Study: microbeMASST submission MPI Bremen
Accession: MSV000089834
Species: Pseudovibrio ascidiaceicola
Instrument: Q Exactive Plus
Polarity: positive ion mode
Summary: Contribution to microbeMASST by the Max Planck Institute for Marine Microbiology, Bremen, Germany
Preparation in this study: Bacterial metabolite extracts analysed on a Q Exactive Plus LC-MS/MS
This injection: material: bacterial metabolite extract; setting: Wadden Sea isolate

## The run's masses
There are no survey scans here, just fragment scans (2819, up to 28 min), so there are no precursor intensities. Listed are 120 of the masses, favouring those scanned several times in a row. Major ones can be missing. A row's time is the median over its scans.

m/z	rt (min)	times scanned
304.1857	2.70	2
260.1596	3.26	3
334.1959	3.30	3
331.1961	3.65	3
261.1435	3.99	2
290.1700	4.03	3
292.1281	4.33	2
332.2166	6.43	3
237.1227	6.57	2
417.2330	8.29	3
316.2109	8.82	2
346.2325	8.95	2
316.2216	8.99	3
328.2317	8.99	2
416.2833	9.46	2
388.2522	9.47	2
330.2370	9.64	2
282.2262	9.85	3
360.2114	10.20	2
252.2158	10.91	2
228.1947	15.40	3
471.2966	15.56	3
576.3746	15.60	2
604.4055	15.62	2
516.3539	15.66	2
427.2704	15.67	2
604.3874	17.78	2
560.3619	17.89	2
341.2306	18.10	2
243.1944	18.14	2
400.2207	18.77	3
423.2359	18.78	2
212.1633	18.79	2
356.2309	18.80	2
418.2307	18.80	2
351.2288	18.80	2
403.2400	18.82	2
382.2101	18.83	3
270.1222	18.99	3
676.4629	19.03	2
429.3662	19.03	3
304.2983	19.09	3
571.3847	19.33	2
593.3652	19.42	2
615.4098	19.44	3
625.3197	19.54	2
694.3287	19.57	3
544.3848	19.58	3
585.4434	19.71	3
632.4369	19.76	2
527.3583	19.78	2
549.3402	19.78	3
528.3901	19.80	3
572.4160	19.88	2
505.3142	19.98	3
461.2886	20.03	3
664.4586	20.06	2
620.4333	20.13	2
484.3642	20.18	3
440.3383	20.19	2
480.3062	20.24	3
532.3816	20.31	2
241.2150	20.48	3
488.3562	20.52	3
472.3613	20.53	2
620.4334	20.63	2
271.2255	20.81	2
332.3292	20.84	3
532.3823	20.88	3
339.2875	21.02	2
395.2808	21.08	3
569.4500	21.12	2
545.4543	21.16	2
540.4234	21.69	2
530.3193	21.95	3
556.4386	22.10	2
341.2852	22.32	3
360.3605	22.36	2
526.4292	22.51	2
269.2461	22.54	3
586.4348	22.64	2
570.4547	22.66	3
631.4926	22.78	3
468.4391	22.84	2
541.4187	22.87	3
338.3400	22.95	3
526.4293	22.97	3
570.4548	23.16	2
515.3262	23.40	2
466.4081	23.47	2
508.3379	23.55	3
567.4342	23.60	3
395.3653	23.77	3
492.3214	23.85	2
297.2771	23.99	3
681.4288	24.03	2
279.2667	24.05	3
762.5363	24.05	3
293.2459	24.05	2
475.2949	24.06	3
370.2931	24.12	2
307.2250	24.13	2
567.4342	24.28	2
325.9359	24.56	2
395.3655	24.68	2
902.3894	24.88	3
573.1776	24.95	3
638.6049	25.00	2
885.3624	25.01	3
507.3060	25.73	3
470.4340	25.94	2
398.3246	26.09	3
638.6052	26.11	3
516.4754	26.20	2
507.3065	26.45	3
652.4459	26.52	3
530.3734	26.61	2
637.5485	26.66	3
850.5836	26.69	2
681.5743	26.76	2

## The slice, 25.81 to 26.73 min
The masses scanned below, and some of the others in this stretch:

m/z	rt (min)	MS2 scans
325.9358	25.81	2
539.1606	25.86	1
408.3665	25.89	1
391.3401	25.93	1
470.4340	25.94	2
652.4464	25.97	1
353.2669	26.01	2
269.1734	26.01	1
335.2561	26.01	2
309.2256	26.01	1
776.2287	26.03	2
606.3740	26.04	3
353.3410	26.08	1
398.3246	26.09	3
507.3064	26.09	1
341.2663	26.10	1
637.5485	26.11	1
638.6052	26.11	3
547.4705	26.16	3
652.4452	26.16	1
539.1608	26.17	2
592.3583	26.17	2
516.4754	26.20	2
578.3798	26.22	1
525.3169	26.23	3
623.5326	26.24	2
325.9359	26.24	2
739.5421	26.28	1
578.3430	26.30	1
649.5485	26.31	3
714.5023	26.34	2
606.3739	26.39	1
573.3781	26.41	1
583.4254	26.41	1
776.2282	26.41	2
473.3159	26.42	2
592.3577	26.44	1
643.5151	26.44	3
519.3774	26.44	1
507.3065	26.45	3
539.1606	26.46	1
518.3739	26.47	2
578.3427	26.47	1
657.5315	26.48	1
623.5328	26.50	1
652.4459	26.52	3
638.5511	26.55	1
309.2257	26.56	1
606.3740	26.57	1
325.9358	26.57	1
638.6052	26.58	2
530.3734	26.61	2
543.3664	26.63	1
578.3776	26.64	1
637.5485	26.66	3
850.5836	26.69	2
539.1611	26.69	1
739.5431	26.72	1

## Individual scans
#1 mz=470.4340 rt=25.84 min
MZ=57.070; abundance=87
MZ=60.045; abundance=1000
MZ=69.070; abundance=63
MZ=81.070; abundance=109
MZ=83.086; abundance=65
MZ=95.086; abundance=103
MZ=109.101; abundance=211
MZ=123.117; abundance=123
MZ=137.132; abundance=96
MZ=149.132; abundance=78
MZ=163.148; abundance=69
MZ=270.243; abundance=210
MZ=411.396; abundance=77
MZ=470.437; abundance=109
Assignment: Tentative formulas, best first: C32H56NO+, score 0.77. If right, neutral C32H55NO, [M+H]+. Under C32H56NO+: assigned ions: 411.396 C30H51+, 163.148 C12H19+, 149.132 C11H17+, 137.132 C10H17+, 123.117 C9H15+, 109.101 C8H13+, 95.086 C7H11+, 83.086 C6H11+, 81.070 C6H9+, 69.070 C5H9+, 60.045 C2H6NO+, 57.070 C4H9+.

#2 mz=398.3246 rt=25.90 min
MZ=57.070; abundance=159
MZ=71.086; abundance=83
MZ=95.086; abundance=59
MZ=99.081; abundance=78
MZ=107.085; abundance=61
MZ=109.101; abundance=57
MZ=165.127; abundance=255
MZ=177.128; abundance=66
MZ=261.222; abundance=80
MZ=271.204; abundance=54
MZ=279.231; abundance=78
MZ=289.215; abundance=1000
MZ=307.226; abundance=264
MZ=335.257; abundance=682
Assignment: C23H44NO4+; most likely C23H40O4 as [M+NH4]+. No structure assigned.

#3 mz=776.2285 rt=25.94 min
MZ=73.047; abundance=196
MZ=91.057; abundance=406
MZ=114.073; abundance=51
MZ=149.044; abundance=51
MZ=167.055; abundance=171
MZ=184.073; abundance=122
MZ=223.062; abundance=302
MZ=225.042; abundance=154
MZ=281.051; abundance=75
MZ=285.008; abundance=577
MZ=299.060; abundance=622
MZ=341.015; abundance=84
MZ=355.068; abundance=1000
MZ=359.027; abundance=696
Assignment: Likely siloxane background ion.

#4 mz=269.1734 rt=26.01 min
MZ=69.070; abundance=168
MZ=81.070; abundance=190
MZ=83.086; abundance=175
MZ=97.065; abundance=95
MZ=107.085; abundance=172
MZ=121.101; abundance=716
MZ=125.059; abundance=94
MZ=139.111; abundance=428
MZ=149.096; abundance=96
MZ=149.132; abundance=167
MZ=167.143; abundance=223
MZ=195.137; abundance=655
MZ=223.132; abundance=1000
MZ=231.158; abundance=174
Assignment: Composition C15H25O4+; not identified further.
Chance of each structure for C15H24O4 [M+H]+:
  0.17 C#CCOC(=O)CCCCCCCCC(=O)OCC (in silico)
  0.83 none of these
Assigned peaks:
  231.158 C12H23O4+ loss of C3H2
  223.132 C13H19O3+ loss of C2H6O
  195.137 C12H19O2+ loss of C3H6O2
  167.143 C11H19O+
  149.132 C11H17+
  149.096 C10H13O+
  139.111 C9H15O+
  125.059 C7H9O2+
  121.101 C9H13+
  107.085 C8H11+
  97.065 C6H9O+
  83.086 C6H11+
  81.070 C6H9+
  69.070 C5H9+

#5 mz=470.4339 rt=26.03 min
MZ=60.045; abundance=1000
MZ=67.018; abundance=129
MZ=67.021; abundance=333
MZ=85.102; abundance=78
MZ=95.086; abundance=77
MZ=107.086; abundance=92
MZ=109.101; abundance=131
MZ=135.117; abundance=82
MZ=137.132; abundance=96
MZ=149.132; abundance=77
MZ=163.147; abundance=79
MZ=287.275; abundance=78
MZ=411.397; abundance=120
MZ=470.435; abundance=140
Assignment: Ion formula probably C32H56NO+.
Chance of each structure for C32H55NO [M+H]+:
  0.12 CC(=O)N1CC2(C)CCC3(C)C4CCC5(C)C(C(C)CCCC(C)C)CCC5C4CCC3(C1)C2
  0.04 C=CCC1C(NC(C)=O)CCC2(C)C1CCC1C3CCC(C(C)CCCC(C)C)C3(C)CCC12
  0.84 none of these
Assigned peaks:
  470.435 precursor
  411.397 C30H51+ loss of C2H5NO
  163.147 C12H19+
  149.132 C11H17+
  137.132 C10H17+
  135.117 C10H15+
  109.101 C8H13+
  107.086 C8H11+
  95.086 C7H11+
  67.018 C4H3O+
  60.045 C2H6NO+

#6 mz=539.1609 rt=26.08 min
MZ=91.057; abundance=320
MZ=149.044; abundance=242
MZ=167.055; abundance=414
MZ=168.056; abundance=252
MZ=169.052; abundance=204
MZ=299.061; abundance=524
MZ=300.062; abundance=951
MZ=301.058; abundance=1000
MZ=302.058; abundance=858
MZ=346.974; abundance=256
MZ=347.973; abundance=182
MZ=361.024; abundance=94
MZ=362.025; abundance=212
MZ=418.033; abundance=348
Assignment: By mass alone: 149.044 C5H9O5+.

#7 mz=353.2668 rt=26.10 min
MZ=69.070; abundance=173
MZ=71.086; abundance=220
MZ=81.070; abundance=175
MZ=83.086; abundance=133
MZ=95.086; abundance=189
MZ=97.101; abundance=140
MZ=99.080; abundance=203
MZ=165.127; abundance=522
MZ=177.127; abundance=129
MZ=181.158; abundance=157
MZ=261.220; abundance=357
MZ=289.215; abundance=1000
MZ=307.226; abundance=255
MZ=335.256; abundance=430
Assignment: C21H37O4+; most likely C21H36O4 as [M+H]+. No structure assigned.
Assigned peaks:
  335.256 C21H35O3+ loss of H2O
  307.226 C19H31O3+ loss of C2H6O
  289.215 C19H29O2+
  261.220 C18H29O+ loss of C3H8O3
  181.158 C12H21O+
  177.127 C12H17O+
  165.127 C11H17O+
  99.080 C6H11O+
  97.101 C7H13+
  95.086 C7H11+
  83.086 C6H11+
  81.070 C6H9+
  71.086 C5H11+
  69.070 C5H9+

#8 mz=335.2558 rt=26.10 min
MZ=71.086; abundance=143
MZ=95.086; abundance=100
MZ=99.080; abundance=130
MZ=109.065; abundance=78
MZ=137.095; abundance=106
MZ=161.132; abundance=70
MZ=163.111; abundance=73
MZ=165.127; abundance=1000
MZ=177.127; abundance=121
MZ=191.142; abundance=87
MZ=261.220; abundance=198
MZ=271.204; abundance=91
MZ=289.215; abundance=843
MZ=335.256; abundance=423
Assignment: Appears at about the same time as scan 7, and together they fit one molecule, C21H36O4, as [M+H]+ there and [M+H-H2O]+ here. The ion is then C21H35O3+.
Assigned peaks:
  335.256 precursor
  289.215 C19H29O2+ loss of C2H6O
  271.204 C19H27O+
  261.220 C18H29O+ loss of C3H6O2
  191.142 C13H19O+
  177.127 C12H17O+
  165.127 C11H17O+
  163.111 C11H15O+
  161.132 C12H17+
  137.095 C9H13O+
  109.065 C7H9O+
  99.080 C6H11O+
  95.086 C7H11+
  71.086 C5H11+

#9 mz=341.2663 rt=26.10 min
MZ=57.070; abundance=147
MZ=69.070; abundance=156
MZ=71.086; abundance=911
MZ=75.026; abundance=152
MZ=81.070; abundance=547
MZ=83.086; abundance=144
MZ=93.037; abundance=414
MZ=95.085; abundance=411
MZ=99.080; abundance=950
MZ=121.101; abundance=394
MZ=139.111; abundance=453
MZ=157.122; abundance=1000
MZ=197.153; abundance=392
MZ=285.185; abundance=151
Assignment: Composition C20H37O4+; not identified further.
Assigned peaks:
  197.153 C12H21O2+
  157.122 C9H17O2+
  139.111 C9H15O+
  121.101 C9H13+
  99.080 C6H11O+
  95.085 C7H11+
  83.086 C6H11+
  81.070 C6H9+
  71.086 C5H11+
  69.070 C5H9+
  57.070 C4H9+

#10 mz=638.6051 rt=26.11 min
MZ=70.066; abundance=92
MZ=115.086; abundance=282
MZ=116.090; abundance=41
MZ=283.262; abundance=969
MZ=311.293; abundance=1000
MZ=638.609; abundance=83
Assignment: Ion formula probably C40H80NO4+.
Assigned peaks:
  638.609 precursor
  311.293 C20H39O2+
  283.262 C18H35O2+

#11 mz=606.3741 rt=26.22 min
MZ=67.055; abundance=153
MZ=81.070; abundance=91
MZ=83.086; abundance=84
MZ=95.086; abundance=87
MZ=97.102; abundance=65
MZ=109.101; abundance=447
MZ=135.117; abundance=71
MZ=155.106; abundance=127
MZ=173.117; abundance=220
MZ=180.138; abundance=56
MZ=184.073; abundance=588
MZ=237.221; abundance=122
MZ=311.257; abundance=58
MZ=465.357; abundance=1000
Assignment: Composition C30H57NO9P+; not identified further. Class: Glycerophospholipids.
Assigned peaks:
  465.357 C28H49O5+
  311.257 C19H35O3+
  237.221 C16H29O+
  184.073 C5H15NO4P+
  180.138 C11H18NO+
  173.117 C9H17O3+
  155.106 C9H15O2+
  135.117 C10H15+
  109.101 C8H13+
  97.102 C7H13+
  95.086 C7H11+
  83.086 C6H11+
  81.070 C6H9+
  67.055 C5H7+

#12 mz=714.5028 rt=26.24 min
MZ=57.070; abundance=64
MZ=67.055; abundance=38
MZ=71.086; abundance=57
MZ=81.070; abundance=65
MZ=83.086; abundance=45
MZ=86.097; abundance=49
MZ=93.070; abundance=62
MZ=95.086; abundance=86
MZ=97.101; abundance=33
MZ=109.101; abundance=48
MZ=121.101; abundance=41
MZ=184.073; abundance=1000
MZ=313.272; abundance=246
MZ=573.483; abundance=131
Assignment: Composition C39H73NO8P+; not identified further. Class: Glycerophospholipids.
Assigned peaks:
  313.272 C19H37O3+
  184.073 C5H15NO4P+
  121.101 C9H13+
  109.101 C8H13+
  95.086 C7H11+
  93.070 C7H9+
  86.097 C5H12N+
  83.086 C6H11+
  81.070 C6H9+
  71.086 C5H11+
  57.070 C4H9+

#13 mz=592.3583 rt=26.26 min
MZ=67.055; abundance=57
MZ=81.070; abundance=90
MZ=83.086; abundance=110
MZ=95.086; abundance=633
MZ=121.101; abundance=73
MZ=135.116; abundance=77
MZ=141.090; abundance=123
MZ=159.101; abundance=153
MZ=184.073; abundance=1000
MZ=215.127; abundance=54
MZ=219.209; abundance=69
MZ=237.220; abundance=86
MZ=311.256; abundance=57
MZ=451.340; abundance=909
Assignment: Composition C29H55NO9P+; not identified further. Class: Glycerophospholipids.
Assigned peaks:
  451.340 C27H47O5+
  311.256 C19H35O3+
  237.220 C16H29O+
  215.127 C11H19O4+
  184.073 C5H15NO4P+
  159.101 C8H15O3+
  141.090 C8H13O2+
  135.116 C10H15+
  121.101 C9H13+
  95.086 C7H11+
  83.086 C6H11+
  81.070 C6H9+
  67.055 C5H7+

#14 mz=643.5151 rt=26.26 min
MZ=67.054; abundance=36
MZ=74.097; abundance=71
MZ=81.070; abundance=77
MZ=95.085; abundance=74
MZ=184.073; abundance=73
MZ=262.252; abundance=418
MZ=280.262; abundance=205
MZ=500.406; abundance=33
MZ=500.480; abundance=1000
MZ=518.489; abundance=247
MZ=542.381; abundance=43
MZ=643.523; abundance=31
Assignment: [M+H]+ of C36H71N2O5P; a weak lead is CCCCCCCCCC=CCCC=CC(O)C(COP(=O)(O)CCN)NC(=O)CCCCCCCCCCCCCCC or something close to it. Class: Sphingolipids.
Chance of each structure for C36H71N2O5P [M+H]+:
  0.28 CCCCCCCCCC=CCCC=CC(O)C(COP(=O)(O)CCN)NC(=O)CCCCCCCCCCCCCCC
  0.72 none of these
Assigned peaks:
  643.523 precursor
  500.480 C34H62NO+
  280.262 C18H34NO+
  262.252 C18H32N+
  184.073 C5H15NO4P+
  95.085 C7H11+
  81.070 C6H9+
  74.097 C4H12N+

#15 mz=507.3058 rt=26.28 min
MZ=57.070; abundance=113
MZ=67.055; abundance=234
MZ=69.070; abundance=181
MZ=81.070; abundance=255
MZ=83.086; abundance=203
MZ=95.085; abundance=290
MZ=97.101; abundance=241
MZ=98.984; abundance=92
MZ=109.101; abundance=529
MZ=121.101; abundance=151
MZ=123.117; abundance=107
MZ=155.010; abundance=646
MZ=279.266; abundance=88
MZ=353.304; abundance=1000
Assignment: Ion formula probably C27H48KO6+. Another ion of the same compound would help confirm this.
Assigned peaks:
  353.304 C22H41O3+
  155.010 C5H8KO3+
  123.117 C9H15+
  121.101 C9H13+
  109.101 C8H13+
  98.984 C2H4KO2+
  97.101 C7H13+
  95.085 C7H11+
  83.086 C6H11+
  81.070 C6H9+
  69.070 C5H9+
  67.055 C5H7+
  57.070 C4H9+

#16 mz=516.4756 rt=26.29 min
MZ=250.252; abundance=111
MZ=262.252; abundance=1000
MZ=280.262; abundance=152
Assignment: Tentatively the lipid Cer 34:3;O2 (C34H63NO3, [M+H-H2O]+).
Assigned peaks:
  280.262 C18H34NO+
  262.252 C18H32N+
  250.252 C17H32N+

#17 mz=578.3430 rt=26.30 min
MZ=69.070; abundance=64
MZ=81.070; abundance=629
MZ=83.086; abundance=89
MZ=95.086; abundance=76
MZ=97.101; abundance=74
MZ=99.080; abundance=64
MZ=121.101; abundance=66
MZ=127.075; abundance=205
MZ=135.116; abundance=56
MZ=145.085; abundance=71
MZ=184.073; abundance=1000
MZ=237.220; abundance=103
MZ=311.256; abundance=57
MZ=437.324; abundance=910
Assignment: Composition C28H53NO9P+; not identified further. Class: Glycerophospholipids.
Assigned peaks:
  437.324 C26H45O5+
  237.220 C16H29O+
  184.073 C5H15NO4P+
  145.085 C7H13O3+
  135.116 C10H15+
  127.075 C7H11O2+
  121.101 C9H13+
  99.080 C6H11O+
  97.101 C7H13+
  95.086 C7H11+
  83.086 C6H11+
  81.070 C6H9+
  69.070 C5H9+

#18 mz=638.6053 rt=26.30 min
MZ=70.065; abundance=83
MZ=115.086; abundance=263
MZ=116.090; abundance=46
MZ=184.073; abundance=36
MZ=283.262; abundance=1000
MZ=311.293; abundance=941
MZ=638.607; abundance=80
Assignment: Ion formula probably C40H80NO4+.
Assigned peaks:
  638.607 precursor
  311.293 C20H39O2+
  283.262 C18H35O2+

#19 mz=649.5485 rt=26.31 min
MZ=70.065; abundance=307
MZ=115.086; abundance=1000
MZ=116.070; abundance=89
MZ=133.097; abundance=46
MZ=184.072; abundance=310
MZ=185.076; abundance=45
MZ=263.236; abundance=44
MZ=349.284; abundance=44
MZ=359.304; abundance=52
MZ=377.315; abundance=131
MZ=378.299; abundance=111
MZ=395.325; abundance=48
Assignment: By mass alone: 116.070 C5H10NO2+, 115.086 C5H11N2O+, 70.065 C4H8N+.

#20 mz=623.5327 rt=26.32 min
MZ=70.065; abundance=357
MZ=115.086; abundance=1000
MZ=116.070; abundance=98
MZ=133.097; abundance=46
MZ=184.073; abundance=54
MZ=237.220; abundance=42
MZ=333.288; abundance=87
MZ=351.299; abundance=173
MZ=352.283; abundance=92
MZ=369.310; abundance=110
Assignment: C37H71N2O5+; most likely C37H70N2O5 as [M+H]+. No structure assigned. Class: Carboxylic acids and derivatives.
Chance of each structure for C37H70N2O5 [M+H]+:
  0.12 CCCCCCC=CCCCCCCCC(=O)OC(CCCCCCCCCCCCC)CC(=O)NC(CCCN)C(=O)O (in silico)
  0.10 CCCCCCC=CCCCCCCCC(=O)OC(CCCCCCCC)CCCCCCC(=O)NC(CCCN)C(=O)O
  0.03 CCCCCCC=CCCCCCCCC(=O)OC(CCCCCCC)CCCCCCCC(=O)NC(CCCN)C(=O)O (in silico)
  0.75 none of these
Assigned peaks:
  369.310 C21H41N2O3+
  352.283 C21H38NO3+
  351.299 C21H39N2O2+
  333.288 C21H37N2O+
  237.220 C16H29O+
  133.097 C5H13N2O2+
  116.070 C5H10NO2+
  115.086 C5H11N2O+
  70.065 C4H8N+

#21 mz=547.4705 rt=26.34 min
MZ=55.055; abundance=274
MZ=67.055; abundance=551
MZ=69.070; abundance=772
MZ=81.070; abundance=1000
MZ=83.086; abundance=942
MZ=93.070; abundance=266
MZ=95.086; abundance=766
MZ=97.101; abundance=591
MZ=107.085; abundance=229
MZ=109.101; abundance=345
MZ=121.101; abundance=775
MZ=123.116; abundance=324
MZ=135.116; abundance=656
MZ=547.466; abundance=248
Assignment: C35H63O4+; most likely C35H64O5 as [M+H-H2O]+. No structure assigned. Class: Glycerolipids.
Assigned peaks:
  547.466 precursor
  135.116 C10H15+
  123.116 C9H15+
  121.101 C9H13+
  109.101 C8H13+
  107.085 C8H11+
  97.101 C7H13+
  95.086 C7H11+
  93.070 C7H9+
  83.086 C6H11+
  81.070 C6H9+
  69.070 C5H9+
  67.055 C5H7+
  55.055 C4H7+

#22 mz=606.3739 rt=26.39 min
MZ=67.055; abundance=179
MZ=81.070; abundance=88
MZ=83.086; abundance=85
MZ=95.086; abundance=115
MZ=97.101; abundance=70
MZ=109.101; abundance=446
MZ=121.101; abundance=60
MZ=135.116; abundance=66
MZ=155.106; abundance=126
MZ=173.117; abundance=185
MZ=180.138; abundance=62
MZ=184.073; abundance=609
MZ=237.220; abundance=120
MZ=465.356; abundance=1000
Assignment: Composition C30H57NO9P+; not identified further. Class: Glycerophospholipids.
Assigned peaks:
  465.356 C28H49O5+
  237.220 C16H29O+
  184.073 C5H15NO4P+
  180.138 C11H18NO+
  173.117 C9H17O3+
  155.106 C9H15O2+
  135.116 C10H15+
  121.101 C9H13+
  109.101 C8H13+
  97.101 C7H13+
  95.086 C7H11+
  83.086 C6H11+
  81.070 C6H9+
  67.055 C5H7+

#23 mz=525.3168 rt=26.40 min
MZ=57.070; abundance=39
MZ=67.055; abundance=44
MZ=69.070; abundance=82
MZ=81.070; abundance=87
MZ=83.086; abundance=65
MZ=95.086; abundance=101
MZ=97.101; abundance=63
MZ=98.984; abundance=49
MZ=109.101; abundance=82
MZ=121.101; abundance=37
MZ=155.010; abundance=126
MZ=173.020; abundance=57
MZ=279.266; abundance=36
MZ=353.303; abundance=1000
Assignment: C25H50O9P+; most likely C25H49O9P as [M+H]+. No structure assigned. Class: Glycerophospholipids.
Assigned peaks:
  353.303 C22H41O3+
  173.020 C3H10O6P+
  155.010 C3H8O5P+
  109.101 C8H13+
  98.984 H4O4P+
  97.101 C7H13+
  95.086 C7H11+
  83.086 C6H11+
  81.070 C6H9+
  69.070 C5H9+
  67.055 C5H7+

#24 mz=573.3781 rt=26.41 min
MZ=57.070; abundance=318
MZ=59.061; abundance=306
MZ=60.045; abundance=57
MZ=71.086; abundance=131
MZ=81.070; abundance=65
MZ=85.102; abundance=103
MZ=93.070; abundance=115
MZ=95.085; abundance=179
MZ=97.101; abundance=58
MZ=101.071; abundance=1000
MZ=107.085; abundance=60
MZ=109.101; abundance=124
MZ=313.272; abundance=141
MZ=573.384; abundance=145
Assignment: By mass alone: 109.101 C8H13+, 107.085 C8H11+, 101.071 C4H9N2O+, 97.101 C7H13+, 95.085 C7H11+, 93.070 C7H9+, 85.102 C6H13+, 81.070 C6H9+, 71.086 C5H11+, 60.045 C2H6NO+, 59.061 C2H7N2+.

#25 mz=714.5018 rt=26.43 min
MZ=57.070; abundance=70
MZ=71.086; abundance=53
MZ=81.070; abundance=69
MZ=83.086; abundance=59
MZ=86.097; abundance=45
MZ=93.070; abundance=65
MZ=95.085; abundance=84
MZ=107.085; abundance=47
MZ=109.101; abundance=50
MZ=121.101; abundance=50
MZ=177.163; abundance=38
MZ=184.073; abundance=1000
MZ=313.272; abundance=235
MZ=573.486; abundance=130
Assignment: Composition C39H73NO8P+; not identified further. Class: Glycerophospholipids.
Assigned peaks:
  573.486 C37H65O4+
  313.272 C19H37O3+
  184.073 C5H15NO4P+
  121.101 C9H13+
  109.101 C8H13+
  107.085 C8H11+
  95.085 C7H11+
  93.070 C7H9+
  86.097 C5H12N+
  83.086 C6H11+
  81.070 C6H9+
  71.086 C5H11+
  57.070 C4H9+

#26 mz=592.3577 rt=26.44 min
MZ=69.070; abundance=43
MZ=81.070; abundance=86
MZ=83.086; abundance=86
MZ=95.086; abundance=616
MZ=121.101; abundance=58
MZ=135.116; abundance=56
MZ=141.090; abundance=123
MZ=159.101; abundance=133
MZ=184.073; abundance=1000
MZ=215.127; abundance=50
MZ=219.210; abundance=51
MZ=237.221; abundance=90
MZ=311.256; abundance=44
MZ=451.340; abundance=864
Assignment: Composition C29H55NO9P+; not identified further. Class: Glycerophospholipids.
Assigned peaks:
  451.340 C27H47O5+
  311.256 C19H35O3+
  237.221 C16H29O+
  219.210 C16H27+
  215.127 C11H19O4+
  184.073 C5H15NO4P+
  159.101 C8H15O3+
  141.090 C8H13O2+
  135.116 C10H15+
  121.101 C9H13+
  95.086 C7H11+
  83.086 C6H11+
  81.070 C6H9+
  69.070 C5H9+

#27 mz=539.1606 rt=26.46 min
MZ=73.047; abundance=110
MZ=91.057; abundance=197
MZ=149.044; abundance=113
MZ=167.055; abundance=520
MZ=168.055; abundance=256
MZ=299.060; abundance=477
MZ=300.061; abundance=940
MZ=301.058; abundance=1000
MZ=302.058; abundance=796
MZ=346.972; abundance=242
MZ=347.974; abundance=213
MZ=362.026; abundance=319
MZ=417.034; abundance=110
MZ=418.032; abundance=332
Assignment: By mass alone: 168.055 C10H6N3+, 149.044 C5H9O5+.

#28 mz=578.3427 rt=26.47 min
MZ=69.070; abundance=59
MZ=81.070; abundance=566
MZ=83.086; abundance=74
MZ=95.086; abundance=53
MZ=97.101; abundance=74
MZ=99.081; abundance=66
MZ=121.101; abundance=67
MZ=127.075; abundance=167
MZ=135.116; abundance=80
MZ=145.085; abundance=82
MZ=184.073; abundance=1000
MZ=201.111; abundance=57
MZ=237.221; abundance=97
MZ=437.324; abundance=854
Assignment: Composition C28H53NO9P+; not identified further. Class: Glycerophospholipids.
Assigned peaks:
  437.324 C26H45O5+
  237.221 C16H29O+
  201.111 C10H17O4+
  184.073 C5H15NO4P+
  145.085 C7H13O3+
  135.116 C10H15+
  127.075 C7H11O2+
  121.101 C9H13+
  99.081 C6H11O+
  97.101 C7H13+
  95.086 C7H11+
  83.086 C6H11+
  81.070 C6H9+
  69.070 C5H9+

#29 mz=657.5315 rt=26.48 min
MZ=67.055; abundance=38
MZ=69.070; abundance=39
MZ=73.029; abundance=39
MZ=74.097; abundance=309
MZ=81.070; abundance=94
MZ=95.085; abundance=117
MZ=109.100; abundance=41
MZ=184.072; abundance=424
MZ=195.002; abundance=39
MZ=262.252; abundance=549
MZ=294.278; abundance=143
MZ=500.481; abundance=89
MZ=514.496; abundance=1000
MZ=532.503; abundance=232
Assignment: Ion formula probably C37H74N2O5P+.
Chance of each structure for C37H73N2O5P [M+H]+:
  0.16 CCCCCCCCCC=CCCC=CC(O)C(COP(=O)(O)CCN)NC(=O)CCCCCCCCCCCCCCCC (in silico)
  0.84 none of these
Assigned peaks:
  514.496 C35H64NO+
  500.481 C34H62NO+
  294.278 C19H36NO+
  262.252 C18H32N+
  184.072 C5H15NO4P+
  109.100 C8H13+
  95.085 C7H11+
  81.070 C6H9+
  74.097 C4H12N+

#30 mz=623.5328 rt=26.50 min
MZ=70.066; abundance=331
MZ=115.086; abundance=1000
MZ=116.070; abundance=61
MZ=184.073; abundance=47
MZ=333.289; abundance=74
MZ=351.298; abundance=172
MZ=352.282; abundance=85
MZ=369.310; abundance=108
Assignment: C37H71N2O5+; most likely C37H70N2O5 as [M+H]+. No structure assigned. Class: Carboxylic acids and derivatives.
Chance of each structure for C37H70N2O5 [M+H]+:
  0.12 CCCCCCC=CCCCCCCCC(=O)OC(CCCCCCCCCCCCC)CC(=O)NC(CCCN)C(=O)O (in silico)
  0.10 CCCCCCC=CCCCCCCCC(=O)OC(CCCCCCCC)CCCCCCC(=O)NC(CCCN)C(=O)O
  0.03 CCCCCCC=CCCCCCCCC(=O)OC(CCCCCCC)CCCCCCCC(=O)NC(CCCN)C(=O)O (in silico)
  0.75 none of these
Assigned peaks:
  369.310 C21H41N2O3+
  333.289 C21H37N2O+
  116.070 C5H10NO2+
  115.086 C5H11N2O+
  70.066 C4H8N+

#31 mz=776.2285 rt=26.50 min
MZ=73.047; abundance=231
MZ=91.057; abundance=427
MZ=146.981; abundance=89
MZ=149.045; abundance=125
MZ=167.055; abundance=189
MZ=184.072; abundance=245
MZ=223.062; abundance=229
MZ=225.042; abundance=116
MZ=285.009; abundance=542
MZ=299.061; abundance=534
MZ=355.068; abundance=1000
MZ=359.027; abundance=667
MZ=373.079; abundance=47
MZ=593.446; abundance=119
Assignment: Likely siloxane background ion.

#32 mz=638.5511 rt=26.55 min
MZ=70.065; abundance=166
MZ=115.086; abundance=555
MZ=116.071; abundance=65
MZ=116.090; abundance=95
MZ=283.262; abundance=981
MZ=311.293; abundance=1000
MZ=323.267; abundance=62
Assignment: [M+H]+ of C38H72N2O5; a weak lead is CCCCCC=CCCCCCCCC(=O)OC(CCCCCCCCC)CCCCCCCC(=O)NC(CCCN)C(=O)O or something close to it. Class: Carboxylic acids and derivatives. What was isolated is the M+1 isotope of that ion.

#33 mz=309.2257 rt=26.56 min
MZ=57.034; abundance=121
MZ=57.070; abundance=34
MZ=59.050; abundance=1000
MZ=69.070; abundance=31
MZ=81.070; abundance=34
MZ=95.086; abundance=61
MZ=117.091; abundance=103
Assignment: C15H33O6+; most likely C15H32O6 as [M+H]+. No structure assigned. Class: Organooxygen compounds.
Chance of each structure for C15H32O6 [M+H]+:
  0.28 PPG (5), CC(O)COC(C)COC(C)COC(C)COC(C)CO
  0.08 CC(O)COCC(C)OC(C)COCC(C)OC(C)CO
  0.04 CC(O)COC(C)COCC(C)OCC(C)OCC(C)O
  0.03 OCCCOCCCOCCCOCCCOCCCO
  0.57 none of these
Assigned peaks:
  117.091 C6H13O2+
  95.086 C7H11+
  59.050 C3H7O+
  57.034 C3H5O+

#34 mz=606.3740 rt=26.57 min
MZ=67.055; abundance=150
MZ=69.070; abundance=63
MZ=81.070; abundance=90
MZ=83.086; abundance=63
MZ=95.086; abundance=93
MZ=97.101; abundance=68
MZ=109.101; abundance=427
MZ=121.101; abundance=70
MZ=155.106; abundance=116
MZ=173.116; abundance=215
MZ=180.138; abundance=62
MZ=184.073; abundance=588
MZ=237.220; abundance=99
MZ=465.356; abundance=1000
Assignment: Composition C30H57NO9P+; not identified further. Class: Glycerophospholipids.
Assigned peaks:
  465.356 C28H49O5+
  237.220 C16H29O+
  184.073 C5H15NO4P+
  180.138 C11H18NO+
  173.116 C9H17O3+
  155.106 C9H15O2+
  121.101 C9H13+
  109.101 C8H13+
  97.101 C7H13+
  95.086 C7H11+
  83.086 C6H11+
  81.070 C6H9+
  69.070 C5H9+
  67.055 C5H7+

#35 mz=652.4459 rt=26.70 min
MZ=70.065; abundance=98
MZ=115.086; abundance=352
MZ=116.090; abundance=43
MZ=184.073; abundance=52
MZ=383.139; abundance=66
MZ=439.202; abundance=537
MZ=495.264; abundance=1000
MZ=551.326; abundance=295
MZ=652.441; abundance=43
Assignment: By mass alone: 115.086 C5H11N2O+, 70.065 C4H8N+.

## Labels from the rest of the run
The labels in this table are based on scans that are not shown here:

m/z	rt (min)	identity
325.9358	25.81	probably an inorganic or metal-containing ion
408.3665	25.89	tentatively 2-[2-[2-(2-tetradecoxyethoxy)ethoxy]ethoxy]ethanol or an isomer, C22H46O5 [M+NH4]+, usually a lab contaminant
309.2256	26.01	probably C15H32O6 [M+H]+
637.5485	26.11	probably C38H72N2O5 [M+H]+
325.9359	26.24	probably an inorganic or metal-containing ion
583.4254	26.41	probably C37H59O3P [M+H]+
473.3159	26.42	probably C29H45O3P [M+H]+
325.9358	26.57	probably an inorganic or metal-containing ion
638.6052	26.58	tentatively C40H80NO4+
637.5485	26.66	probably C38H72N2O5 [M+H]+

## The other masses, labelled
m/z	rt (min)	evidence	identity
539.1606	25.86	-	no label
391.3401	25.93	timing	probably [M+H]+ of the molecule that gives 408.3665 (C22H46O5), usually a lab contaminant
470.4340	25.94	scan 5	tentatively C32H56NO+
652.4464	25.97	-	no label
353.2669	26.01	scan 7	probably C21H36O4 [M+H]+
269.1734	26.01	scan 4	C15H25O4+
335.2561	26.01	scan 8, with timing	probably [M+H-H2O]+ of the molecule that gives 353.2669 (C21H36O4)
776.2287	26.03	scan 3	probably a siloxane background ion
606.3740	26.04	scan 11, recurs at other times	C30H57NO9P+ (perhaps background, or a peak's tail)
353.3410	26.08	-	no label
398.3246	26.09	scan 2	probably C23H40O4 [M+NH4]+
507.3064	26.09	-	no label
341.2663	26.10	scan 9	C20H37O4+
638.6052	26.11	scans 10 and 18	tentatively C40H80NO4+
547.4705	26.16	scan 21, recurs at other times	probably C35H64O5 [M+H-H2O]+ (perhaps background, or a peak's tail)
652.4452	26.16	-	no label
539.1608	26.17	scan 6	no label
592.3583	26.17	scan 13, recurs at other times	C29H55NO9P+ (perhaps background, or a peak's tail)
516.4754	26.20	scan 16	tentatively Cer 34:3;O2, C34H63NO3 [M+H-H2O]+
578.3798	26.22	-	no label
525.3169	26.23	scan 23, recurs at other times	probably C25H49O9P [M+H]+ (perhaps background, or a peak's tail)
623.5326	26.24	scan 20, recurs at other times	probably C37H70N2O5 [M+H]+ (perhaps background, or a peak's tail)
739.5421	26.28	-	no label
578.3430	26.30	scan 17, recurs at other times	C28H53NO9P+ (perhaps background, or a peak's tail)
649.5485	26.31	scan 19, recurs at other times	no label (perhaps background, or a peak's tail)
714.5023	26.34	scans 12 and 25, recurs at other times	C39H73NO8P+ (perhaps background, or a peak's tail)
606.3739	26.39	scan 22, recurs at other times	C30H57NO9P+ (perhaps background, or a peak's tail)
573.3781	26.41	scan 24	no label
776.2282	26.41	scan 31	probably a siloxane background ion
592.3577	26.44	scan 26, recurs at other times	C29H55NO9P+ (perhaps background, or a peak's tail)
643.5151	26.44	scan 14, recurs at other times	tentatively CCCCCCCCCC=CCCC=CC(O)C(COP(=O)(O)CCN)NC(=O)CCCCCCCCCCCCCCC or an isomer, C36H71N2O5P [M+H]+ (perhaps background, or a peak's tail)
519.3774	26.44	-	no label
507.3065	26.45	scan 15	tentatively C27H48KO6+
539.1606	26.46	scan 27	no label
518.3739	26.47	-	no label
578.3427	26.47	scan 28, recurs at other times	C28H53NO9P+ (perhaps background, or a peak's tail)
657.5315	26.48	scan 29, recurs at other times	tentatively C37H74N2O5P+ (perhaps background, or a peak's tail)
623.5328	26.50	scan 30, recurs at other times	probably C37H70N2O5 [M+H]+ (perhaps background, or a peak's tail)
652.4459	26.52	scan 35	no label
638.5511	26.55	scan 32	perhaps an isotope peak of C38H73N2O5+
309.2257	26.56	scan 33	probably C15H32O6 [M+H]+
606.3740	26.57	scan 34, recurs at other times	C30H57NO9P+ (perhaps background, or a peak's tail)
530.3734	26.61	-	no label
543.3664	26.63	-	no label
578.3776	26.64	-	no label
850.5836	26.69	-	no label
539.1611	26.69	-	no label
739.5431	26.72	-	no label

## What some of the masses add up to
- At 25.89 min, 2 masses probably come from one molecule, tentatively 2-[2-[2-(2-tetradecoxyethoxy)ethoxy]ethoxy]ethanol or an isomer (C22H46O5), usually a lab contaminant: 408.3665 [M+NH4]+ and 391.3401 [M+H]+.
- At 26.01 min, 2 masses probably come from one molecule, C21H36O4: 353.2669 [M+H]+ and 335.2561 [M+H-H2O]+.